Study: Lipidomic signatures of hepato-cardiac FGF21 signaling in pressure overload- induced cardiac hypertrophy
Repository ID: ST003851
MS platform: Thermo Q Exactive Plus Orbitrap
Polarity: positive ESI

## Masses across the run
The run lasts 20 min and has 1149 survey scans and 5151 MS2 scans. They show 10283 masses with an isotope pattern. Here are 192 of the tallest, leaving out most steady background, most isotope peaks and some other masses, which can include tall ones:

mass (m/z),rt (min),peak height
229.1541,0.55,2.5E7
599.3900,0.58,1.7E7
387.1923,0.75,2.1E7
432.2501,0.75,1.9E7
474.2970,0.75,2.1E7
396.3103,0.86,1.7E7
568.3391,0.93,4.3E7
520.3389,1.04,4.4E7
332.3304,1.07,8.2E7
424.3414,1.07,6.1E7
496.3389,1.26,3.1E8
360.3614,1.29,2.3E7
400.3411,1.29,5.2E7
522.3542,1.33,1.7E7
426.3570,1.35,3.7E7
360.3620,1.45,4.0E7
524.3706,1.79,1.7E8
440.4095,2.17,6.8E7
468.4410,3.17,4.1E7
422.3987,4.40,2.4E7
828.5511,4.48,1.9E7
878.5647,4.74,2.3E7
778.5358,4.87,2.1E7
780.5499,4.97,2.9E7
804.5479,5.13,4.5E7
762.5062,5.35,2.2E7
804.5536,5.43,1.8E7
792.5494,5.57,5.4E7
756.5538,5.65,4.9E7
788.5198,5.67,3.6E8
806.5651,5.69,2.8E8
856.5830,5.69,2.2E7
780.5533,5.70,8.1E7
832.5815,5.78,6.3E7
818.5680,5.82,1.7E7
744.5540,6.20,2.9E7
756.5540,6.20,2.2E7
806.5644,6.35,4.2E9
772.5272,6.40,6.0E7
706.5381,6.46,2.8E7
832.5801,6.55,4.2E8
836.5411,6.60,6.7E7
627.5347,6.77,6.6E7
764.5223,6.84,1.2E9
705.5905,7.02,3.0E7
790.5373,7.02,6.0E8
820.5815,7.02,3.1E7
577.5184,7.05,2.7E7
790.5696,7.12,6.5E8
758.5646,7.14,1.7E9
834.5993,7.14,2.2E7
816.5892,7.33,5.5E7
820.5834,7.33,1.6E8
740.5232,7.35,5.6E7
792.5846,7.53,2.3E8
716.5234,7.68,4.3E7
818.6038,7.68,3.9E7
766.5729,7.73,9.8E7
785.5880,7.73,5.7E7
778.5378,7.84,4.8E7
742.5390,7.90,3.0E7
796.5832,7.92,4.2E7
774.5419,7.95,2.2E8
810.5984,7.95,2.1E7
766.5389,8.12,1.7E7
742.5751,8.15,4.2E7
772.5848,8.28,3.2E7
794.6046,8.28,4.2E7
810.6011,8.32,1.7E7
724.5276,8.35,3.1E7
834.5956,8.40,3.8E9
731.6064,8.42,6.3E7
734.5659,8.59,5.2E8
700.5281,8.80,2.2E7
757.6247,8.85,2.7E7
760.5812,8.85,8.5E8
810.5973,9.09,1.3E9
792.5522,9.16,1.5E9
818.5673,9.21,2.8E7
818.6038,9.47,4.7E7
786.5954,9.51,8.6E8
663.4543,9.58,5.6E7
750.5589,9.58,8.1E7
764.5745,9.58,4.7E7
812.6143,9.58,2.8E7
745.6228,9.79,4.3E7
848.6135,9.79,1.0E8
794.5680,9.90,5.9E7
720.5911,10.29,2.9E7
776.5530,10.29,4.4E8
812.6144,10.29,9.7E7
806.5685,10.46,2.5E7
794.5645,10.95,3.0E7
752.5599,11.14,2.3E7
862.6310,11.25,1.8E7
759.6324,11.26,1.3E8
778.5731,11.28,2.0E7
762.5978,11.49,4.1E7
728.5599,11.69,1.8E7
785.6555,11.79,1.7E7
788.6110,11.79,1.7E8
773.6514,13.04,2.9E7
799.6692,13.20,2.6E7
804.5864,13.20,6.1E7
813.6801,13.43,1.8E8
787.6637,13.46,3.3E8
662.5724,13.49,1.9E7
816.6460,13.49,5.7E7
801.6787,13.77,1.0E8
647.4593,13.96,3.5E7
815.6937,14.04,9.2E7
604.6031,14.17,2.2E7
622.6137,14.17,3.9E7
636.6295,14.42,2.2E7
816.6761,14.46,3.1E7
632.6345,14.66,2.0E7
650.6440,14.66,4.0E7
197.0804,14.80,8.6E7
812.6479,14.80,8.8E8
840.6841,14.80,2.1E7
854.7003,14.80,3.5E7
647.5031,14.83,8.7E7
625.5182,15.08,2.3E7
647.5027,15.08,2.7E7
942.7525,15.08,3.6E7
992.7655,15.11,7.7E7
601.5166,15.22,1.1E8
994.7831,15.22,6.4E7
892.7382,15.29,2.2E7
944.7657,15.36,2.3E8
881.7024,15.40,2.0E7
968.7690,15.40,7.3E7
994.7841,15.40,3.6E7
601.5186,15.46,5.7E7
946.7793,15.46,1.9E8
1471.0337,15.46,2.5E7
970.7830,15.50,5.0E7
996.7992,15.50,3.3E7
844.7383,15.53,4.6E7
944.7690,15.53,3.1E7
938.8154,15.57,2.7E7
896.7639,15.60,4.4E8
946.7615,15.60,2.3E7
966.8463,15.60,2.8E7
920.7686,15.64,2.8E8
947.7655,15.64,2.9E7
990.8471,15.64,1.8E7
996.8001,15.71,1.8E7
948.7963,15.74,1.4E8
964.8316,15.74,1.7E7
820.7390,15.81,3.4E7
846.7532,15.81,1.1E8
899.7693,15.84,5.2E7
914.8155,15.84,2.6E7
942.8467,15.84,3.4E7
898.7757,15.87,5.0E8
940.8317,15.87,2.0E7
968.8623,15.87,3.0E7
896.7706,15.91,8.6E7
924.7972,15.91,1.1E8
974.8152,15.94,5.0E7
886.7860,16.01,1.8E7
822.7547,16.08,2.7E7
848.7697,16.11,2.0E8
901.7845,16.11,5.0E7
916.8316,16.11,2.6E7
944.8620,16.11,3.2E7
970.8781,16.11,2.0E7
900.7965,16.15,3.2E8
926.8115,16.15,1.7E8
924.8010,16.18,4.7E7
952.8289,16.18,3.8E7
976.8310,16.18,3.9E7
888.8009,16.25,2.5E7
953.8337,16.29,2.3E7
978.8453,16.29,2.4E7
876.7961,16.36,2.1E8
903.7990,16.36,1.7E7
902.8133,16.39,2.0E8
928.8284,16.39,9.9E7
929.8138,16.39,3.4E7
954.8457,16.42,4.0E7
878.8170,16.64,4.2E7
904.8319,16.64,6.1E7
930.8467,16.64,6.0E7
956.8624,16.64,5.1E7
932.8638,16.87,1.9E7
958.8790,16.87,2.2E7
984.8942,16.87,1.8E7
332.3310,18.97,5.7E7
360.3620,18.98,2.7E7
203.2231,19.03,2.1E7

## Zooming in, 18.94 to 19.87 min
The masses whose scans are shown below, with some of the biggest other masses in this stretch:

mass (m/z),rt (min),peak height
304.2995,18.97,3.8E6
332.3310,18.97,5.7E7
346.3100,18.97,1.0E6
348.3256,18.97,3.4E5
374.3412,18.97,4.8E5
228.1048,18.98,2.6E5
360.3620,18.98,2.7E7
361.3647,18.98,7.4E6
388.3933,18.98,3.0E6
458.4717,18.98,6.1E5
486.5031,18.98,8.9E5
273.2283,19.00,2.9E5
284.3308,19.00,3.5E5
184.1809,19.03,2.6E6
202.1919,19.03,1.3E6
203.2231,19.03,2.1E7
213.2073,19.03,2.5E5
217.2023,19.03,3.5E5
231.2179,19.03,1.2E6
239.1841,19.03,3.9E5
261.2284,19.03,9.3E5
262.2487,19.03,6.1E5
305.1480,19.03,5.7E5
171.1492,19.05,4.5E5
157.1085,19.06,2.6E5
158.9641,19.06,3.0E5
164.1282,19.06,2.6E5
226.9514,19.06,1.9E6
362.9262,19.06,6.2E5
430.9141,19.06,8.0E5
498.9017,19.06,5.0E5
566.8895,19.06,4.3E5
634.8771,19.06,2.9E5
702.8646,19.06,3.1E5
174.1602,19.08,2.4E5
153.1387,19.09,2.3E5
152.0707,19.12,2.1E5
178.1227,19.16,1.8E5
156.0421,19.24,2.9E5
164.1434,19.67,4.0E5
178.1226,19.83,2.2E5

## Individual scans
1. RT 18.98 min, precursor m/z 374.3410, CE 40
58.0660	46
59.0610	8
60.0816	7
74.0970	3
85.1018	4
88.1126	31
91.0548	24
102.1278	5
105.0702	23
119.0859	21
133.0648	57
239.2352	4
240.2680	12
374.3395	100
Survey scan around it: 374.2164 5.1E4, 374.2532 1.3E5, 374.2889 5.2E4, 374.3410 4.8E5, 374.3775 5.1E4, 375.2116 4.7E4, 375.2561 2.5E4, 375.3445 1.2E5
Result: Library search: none. Candidate ion formulas, none certain: C25H44NO+, score 0.89. The first would be C25H43NO as [M+H]+. If C25H44NO+: peaks explained: 240.2680 C16H34N+, 133.0648 C9H9O+, 119.0859 C9H11+, 105.0702 C8H9+, 102.1278 C6H16N+, 91.0548 C7H7+, 88.1126 C5H14N+, 85.1018 C6H13+, 74.0970 C4H12N+, 60.0816 C3H10N+, 58.0660 C3H8N+.

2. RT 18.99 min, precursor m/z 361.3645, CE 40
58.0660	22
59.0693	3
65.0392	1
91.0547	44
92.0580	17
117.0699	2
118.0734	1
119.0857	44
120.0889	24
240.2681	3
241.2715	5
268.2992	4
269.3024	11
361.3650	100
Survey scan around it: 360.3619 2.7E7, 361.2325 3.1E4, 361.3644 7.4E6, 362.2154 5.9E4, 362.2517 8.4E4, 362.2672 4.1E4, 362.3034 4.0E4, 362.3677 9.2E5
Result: [M]+ of C25H46N; probably Cetalkonium, CCCCCCCCCCCCCCCC[N+](C)(C)Cc1ccccc1 or a near isomer. (p = 0.86) Class: Benzene and substituted derivatives. The selected precursor is its M+1 isotope peak.

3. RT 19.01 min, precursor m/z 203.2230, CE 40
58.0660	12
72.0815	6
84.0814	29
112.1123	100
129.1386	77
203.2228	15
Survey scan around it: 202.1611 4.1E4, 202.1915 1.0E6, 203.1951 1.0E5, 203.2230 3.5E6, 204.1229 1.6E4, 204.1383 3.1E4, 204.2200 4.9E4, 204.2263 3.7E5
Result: Spermine, C10H26N4, [M+H]+, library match (level 2). SMILES C(CN)CNCCCCNCCCN. Belongs to Organic nitrogen compounds / Organonitrogen compounds.
Peak formulas, by exact mass:
58.0660: C3H8N+
72.0815: C4H10N+
84.0814: C5H10N+
129.1386: C7H17N2+ (*CCCCNCCCN)
203.2228: precursor

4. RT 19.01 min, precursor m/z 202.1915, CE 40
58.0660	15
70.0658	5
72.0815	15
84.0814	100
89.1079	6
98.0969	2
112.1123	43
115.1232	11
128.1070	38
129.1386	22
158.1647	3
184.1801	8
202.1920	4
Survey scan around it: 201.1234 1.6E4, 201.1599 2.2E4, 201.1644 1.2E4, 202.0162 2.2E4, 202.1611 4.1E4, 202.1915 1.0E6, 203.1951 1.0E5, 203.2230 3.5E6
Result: Ion formula C10H24N3O+; adduct and structure open. (p = 1.00).
Peak formulas, by exact mass:
58.0660: C3H8N+
70.0658: C4H8N+
72.0815: C4H10N+
84.0814: C5H10N+
89.1079: C4H13N2+
112.1123: C7H14N+ (loss of C3H10N2O)
115.1232: C6H15N2+ (loss of C4H9NO)
128.1070: C7H14NO+ (loss of C3H10N2)
129.1386: C7H17N2+ (loss of C3H7NO)
202.1920: precursor

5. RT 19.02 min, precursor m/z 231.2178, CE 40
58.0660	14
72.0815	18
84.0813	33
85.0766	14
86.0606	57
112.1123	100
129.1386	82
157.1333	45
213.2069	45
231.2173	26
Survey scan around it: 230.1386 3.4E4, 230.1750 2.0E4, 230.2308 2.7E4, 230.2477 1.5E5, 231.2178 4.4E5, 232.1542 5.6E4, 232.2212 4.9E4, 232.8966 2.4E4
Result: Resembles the [M+H]+ spectrum of N1-acetylspermine (CC(=O)NCCCNCCCCNCCCN, m/z 245.2336); the precursor differs by -CH2. 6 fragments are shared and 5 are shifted. That gives C11H26N4O ([M+H]+). Reads as one CH2 fewer (demethylated form or lower homolog). The formula is firmer than the structure.
Peak formulas, by exact mass:
58.0660: C3H8N+
72.0815: C4H10N+
84.0813: C5H10N+
85.0766: C4H9N2+
86.0606: C4H8NO+
112.1123: C7H14N+
129.1386: C7H17N2+
157.1333: C8H17N2O+ (loss of C3H10N2)
213.2069: C11H25N4+ (loss of H2O)
231.2173: precursor

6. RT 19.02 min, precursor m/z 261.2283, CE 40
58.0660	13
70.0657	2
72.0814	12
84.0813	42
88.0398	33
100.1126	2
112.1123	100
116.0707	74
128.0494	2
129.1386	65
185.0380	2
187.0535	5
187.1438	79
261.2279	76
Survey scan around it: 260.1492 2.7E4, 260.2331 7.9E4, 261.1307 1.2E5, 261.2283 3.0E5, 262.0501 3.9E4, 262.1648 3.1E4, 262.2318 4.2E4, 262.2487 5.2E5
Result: Level 3: related to the [M+H]+ ion of N1-acetylspermine, CC(=O)NCCCNCCCCNCCCN, with +O (+15.9949 Da). (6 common, 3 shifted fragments) Likely C12H28N4O2, observed as [M+H]+. Suggests an extra oxygen (hydroxylated or oxidized form). The link is tentative.
Peak formulas, by exact mass:
58.0660: C3H8N+
70.0657: C4H8N+
72.0814: C4H10N+
84.0813: C5H10N+
88.0398: C3H6NO2+
112.1123: C7H14N+
116.0707: C5H10NO2+
129.1386: C7H17N2+
187.1438: C9H19N2O2+ (loss of C3H10N2)
261.2279: precursor

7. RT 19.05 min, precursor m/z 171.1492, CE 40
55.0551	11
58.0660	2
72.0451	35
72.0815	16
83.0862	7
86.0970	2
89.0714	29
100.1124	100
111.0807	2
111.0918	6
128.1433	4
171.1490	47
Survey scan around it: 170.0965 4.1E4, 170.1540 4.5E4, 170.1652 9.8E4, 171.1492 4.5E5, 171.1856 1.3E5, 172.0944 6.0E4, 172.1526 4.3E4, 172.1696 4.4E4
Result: Ion C9H19N2O+, likely [M+H]+ of C9H18N2O; structure open. (p = 0.92).
Ranked candidates for C9H18N2O [M+H]+:
3-amino-N-cyclohexylpropanamide, NCCC(=O)NC1CCCCC1: 4%
1-Cyclohexyl-3-ethylurea, CCNC(=O)NC1CCCCC1: 4%
2-amino-N-cyclohexylpropanamide, CC(N)C(=O)NC1CCCCC1: 3%
none of these: 89%
Peak formulas, by exact mass:
55.0551: C4H7+
72.0451: C3H6NO+ (loss of C6H13N)
72.0815: C4H10N+ (loss of C5H9NO)
83.0862: C6H11+ (loss of C3H8N2O)
89.0714: C3H9N2O+ (loss of C6H10)
100.1124: C6H14N+ (loss of C3H5NO)
111.0918: C6H11N2+ (loss of C3H8O)
128.1433: C8H18N+ (loss of HNCO)
171.1490: precursor

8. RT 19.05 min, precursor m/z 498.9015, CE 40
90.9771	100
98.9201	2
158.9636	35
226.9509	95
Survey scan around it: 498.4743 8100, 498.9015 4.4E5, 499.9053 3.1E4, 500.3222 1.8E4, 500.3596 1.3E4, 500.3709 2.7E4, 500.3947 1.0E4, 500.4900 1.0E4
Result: Likely salt cluster ion. (p = 0.96)

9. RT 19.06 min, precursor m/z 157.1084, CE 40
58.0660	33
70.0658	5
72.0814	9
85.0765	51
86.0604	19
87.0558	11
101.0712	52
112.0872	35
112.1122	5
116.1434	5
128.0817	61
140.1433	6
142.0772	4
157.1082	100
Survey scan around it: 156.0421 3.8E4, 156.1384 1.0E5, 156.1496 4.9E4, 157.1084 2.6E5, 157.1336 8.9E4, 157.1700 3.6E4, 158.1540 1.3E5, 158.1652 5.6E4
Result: Ion C6H13N4O+, likely [M+H]+ of C6H12N4O; structure open. (p = 0.71).
Ranked candidates for C6H12N4O [M+H]+:
1,3,5,7-tetrazatricyclo[3.3.1.13,7]decan-2-ol, OC1N2CN3CN(C2)CN1C3: 15%
none of these: 85%
Peak formulas, by exact mass:
58.0660: C3H8N+ (loss of C3H5N3O)
70.0658: C4H8N+ (loss of C2H5N3O)
72.0814: C4H10N+ (loss of C2H3N3O)
85.0765: C4H9N2+ (loss of C2H4N2O)
86.0604: C4H8NO+ (loss of C2H5N3)
87.0558: C3H7N2O+ (loss of C3H6N2)
101.0712: C4H9N2O+ (loss of C2H4N2)
112.0872: C5H10N3+ (loss of CH3NO)
128.0817: C5H10N3O+ (loss of CH3N)
157.1082: precursor

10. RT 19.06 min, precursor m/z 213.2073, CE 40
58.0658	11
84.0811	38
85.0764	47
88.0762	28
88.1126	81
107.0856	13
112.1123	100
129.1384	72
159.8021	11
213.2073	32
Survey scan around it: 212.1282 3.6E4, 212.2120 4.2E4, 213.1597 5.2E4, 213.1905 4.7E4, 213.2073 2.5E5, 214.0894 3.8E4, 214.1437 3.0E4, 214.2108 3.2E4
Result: Comes out with scan 5, and together they fit one molecule, C11H26N4O, as [M+H]+ there and [M+H-H2O]+ here. That would make the ion C11H25N4+.
Peak formulas, by exact mass:
58.0658: C3H8N+
84.0811: C5H10N+
85.0764: C4H9N2+
88.1126: C5H14N+
107.0856: C8H11+
112.1123: C7H14N+
129.1384: C7H17N2+ (loss of C4H8N2)
213.2073: precursor

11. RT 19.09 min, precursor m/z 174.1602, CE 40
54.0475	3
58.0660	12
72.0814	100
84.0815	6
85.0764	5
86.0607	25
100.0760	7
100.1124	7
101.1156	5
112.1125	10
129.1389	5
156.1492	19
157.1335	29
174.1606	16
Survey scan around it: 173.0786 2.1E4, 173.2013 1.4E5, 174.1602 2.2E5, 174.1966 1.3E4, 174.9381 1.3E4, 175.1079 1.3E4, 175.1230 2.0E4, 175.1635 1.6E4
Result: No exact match. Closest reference: a known compound, CCCC(=O)NCCCCNCCCN ([M+H]+ 216.2070), shifted by -42.0470 (-C3H6). (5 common, 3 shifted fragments) Likely C8H19N3O, observed as [M+H]+. Treat the relationship as a lead only.
Peak formulas, by exact mass:
58.0660: C3H8N+
72.0814: C4H10N+
84.0815: C5H10N+ (loss of C3H10N2O)
86.0607: C4H8NO+ (loss of C4H12N2)
100.0760: C5H10NO+ (loss of C3H10N2)
112.1125: C7H14N+ (loss of CH6N2O)
129.1389: C7H17N2+ (loss of CH3NO)
157.1335: C8H17N2O+ (loss of NH3)
174.1606: precursor

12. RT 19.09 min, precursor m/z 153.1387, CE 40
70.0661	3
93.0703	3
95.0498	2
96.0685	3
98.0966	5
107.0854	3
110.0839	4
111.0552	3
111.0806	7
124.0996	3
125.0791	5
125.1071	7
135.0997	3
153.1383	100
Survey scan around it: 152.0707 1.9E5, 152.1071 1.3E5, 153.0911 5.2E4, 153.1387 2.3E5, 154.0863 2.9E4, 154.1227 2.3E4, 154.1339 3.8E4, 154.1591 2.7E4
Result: Ion formula C9H17N2+; adduct and structure open. (p = 0.98).
Peak formulas, by exact mass:
70.0661: C4H8N+ (loss of C5H9N)
93.0703: C7H9+ (loss of C2H8N2)
98.0966: C6H12N+ (loss of C3H5N)
107.0854: C8H11+ (loss of CH6N2)
125.1071: C7H13N2+ (loss of C2H4)
153.1383: precursor

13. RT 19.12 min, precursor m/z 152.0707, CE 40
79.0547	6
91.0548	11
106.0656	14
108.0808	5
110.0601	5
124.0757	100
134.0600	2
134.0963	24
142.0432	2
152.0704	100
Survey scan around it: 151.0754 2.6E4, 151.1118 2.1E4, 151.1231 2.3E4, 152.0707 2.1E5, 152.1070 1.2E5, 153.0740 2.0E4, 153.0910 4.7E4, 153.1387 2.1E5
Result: Ion C8H10NO2+, likely [M+H]+ of C8H9NO2; structure open. (p = 0.94). Class: Pyridines and derivatives.
Peak formulas, by exact mass:
79.0547: C6H7+ (loss of C2H3NO2)
91.0548: C7H7+ (loss of CH3NO2)
106.0656: C7H8N+ (loss of CH2O2)
108.0808: C7H10N+ (loss of CO2)
110.0601: C6H8NO+ (loss of C2H2O)
124.0757: C7H10NO+ (loss of CO)
152.0704: precursor

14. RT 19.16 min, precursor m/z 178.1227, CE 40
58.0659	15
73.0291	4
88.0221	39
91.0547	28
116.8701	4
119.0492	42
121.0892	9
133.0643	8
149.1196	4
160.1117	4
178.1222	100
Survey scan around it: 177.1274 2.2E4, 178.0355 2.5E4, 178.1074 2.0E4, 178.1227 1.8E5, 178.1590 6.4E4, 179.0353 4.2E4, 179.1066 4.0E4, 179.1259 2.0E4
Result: Ion formula C11H16NO+; adduct and structure open. (p = 1.00).
Ranked candidates for C11H16NO [M]+:
trimethyl(phenacyl)azanium, C[N+](C)(C)CC(=O)c1ccccc1: 52%
none of these: 48%
Peak formulas, by exact mass:
58.0659: C3H8N+
91.0547: C7H7+ (loss of C4H9NO)
119.0492: C8H7O+ (loss of C3H9N)
121.0892: C8H11N+•
133.0643: C9H9O+ (loss of C2H7N)
149.1196: C10H15N+•
160.1117: C11H14N+ (loss of H2O)
178.1222: precursor

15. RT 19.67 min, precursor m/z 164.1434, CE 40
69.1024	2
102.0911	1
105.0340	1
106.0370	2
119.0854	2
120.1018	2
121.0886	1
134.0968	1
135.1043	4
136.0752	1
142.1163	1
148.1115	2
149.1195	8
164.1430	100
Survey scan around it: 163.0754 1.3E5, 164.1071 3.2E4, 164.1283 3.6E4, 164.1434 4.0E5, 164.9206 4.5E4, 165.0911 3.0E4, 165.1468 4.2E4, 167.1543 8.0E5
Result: Best ion formula, uncertain: C11H18N+. Another ion of the same compound would help confirm this. (p = 0.86).
Peak formulas, by exact mass:
119.0854: C9H11+ (loss of C2H7N)
121.0886: C8H11N+•
134.0968: C9H12N+ (loss of C2H6)
135.1043: C9H13N+•
149.1195: C10H15N+•
164.1430: precursor

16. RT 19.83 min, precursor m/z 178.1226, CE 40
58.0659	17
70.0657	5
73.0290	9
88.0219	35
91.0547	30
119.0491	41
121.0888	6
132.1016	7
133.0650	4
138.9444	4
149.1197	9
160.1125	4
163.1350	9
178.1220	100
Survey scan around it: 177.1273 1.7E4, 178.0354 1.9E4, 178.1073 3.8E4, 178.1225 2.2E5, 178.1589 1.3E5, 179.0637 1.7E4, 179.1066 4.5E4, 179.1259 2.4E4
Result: Ion formula C11H16NO+; adduct and structure open. (p = 1.00).
Ranked candidates for C11H16NO [M]+:
trimethyl(phenacyl)azanium, C[N+](C)(C)CC(=O)c1ccccc1: 35%
trimethyl-(2-oxo-1-phenylethyl)azanium, C[N+](C)(C)C(C=O)c1ccccc1: 6%
(4-formylphenyl)methyl-trimethylazanium, C[N+](C)(C)Cc1ccc(C=O)cc1: 5%
none of these: 54%
Peak formulas, by exact mass:
58.0659: C3H8N+
70.0657: C4H8N+
91.0547: C7H7+ (loss of C4H9NO)
119.0491: C8H7O+ (loss of C3H9N)
121.0888: C8H11N+•
133.0650: C9H9O+ (loss of C2H7N)
149.1197: C10H15N+•
160.1125: C11H14N+ (loss of H2O)
178.1220: precursor

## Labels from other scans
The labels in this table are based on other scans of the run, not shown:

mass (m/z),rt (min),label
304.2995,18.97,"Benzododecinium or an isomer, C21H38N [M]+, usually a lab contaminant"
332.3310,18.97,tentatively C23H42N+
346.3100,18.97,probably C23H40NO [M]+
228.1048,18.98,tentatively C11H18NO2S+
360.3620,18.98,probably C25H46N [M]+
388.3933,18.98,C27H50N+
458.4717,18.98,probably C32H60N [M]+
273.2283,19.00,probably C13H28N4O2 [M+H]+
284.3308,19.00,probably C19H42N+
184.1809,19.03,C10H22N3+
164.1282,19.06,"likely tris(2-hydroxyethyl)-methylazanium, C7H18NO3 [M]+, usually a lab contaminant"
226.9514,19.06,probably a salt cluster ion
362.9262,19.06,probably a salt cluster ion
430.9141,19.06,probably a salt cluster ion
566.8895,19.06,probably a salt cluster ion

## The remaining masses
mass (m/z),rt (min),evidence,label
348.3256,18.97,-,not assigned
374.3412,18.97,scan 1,not assigned
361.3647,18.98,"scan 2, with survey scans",probably an isotope peak of 360.3620
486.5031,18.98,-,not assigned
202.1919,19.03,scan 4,C10H24N3O+
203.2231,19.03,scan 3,"putatively Spermine, C10H26N4 [M+H]+"
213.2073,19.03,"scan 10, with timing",probably [M+H-H2O]+ of the molecule that gives 231.2179 (C11H26N4O)
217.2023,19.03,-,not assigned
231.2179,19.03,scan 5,probably C11H26N4O [M+H]+
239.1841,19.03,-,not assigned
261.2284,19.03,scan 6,probably C12H28N4O2 [M+H]+
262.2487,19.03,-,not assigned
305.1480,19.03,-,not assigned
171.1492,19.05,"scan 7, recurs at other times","probably C9H18N2O [M+H]+ (perhaps background, or a peak's tail)"
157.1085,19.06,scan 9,probably C6H12N4O [M+H]+
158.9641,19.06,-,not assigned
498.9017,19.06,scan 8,probably a salt cluster ion
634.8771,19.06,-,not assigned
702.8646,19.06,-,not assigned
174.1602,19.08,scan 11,probably C8H19N3O [M+H]+
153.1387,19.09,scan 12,C9H17N2+
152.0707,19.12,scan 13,probably C8H9NO2 [M+H]+
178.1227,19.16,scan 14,C11H16NO+
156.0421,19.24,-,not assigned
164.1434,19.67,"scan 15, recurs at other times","tentatively C11H18N+ (perhaps background, or a peak's tail)"
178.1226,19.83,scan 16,C11H16NO+

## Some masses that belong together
- At 19.03 min, 2 masses probably come from one molecule, C11H26N4O: 231.2179 [M+H]+ and 213.2073 [M+H-H2O]+.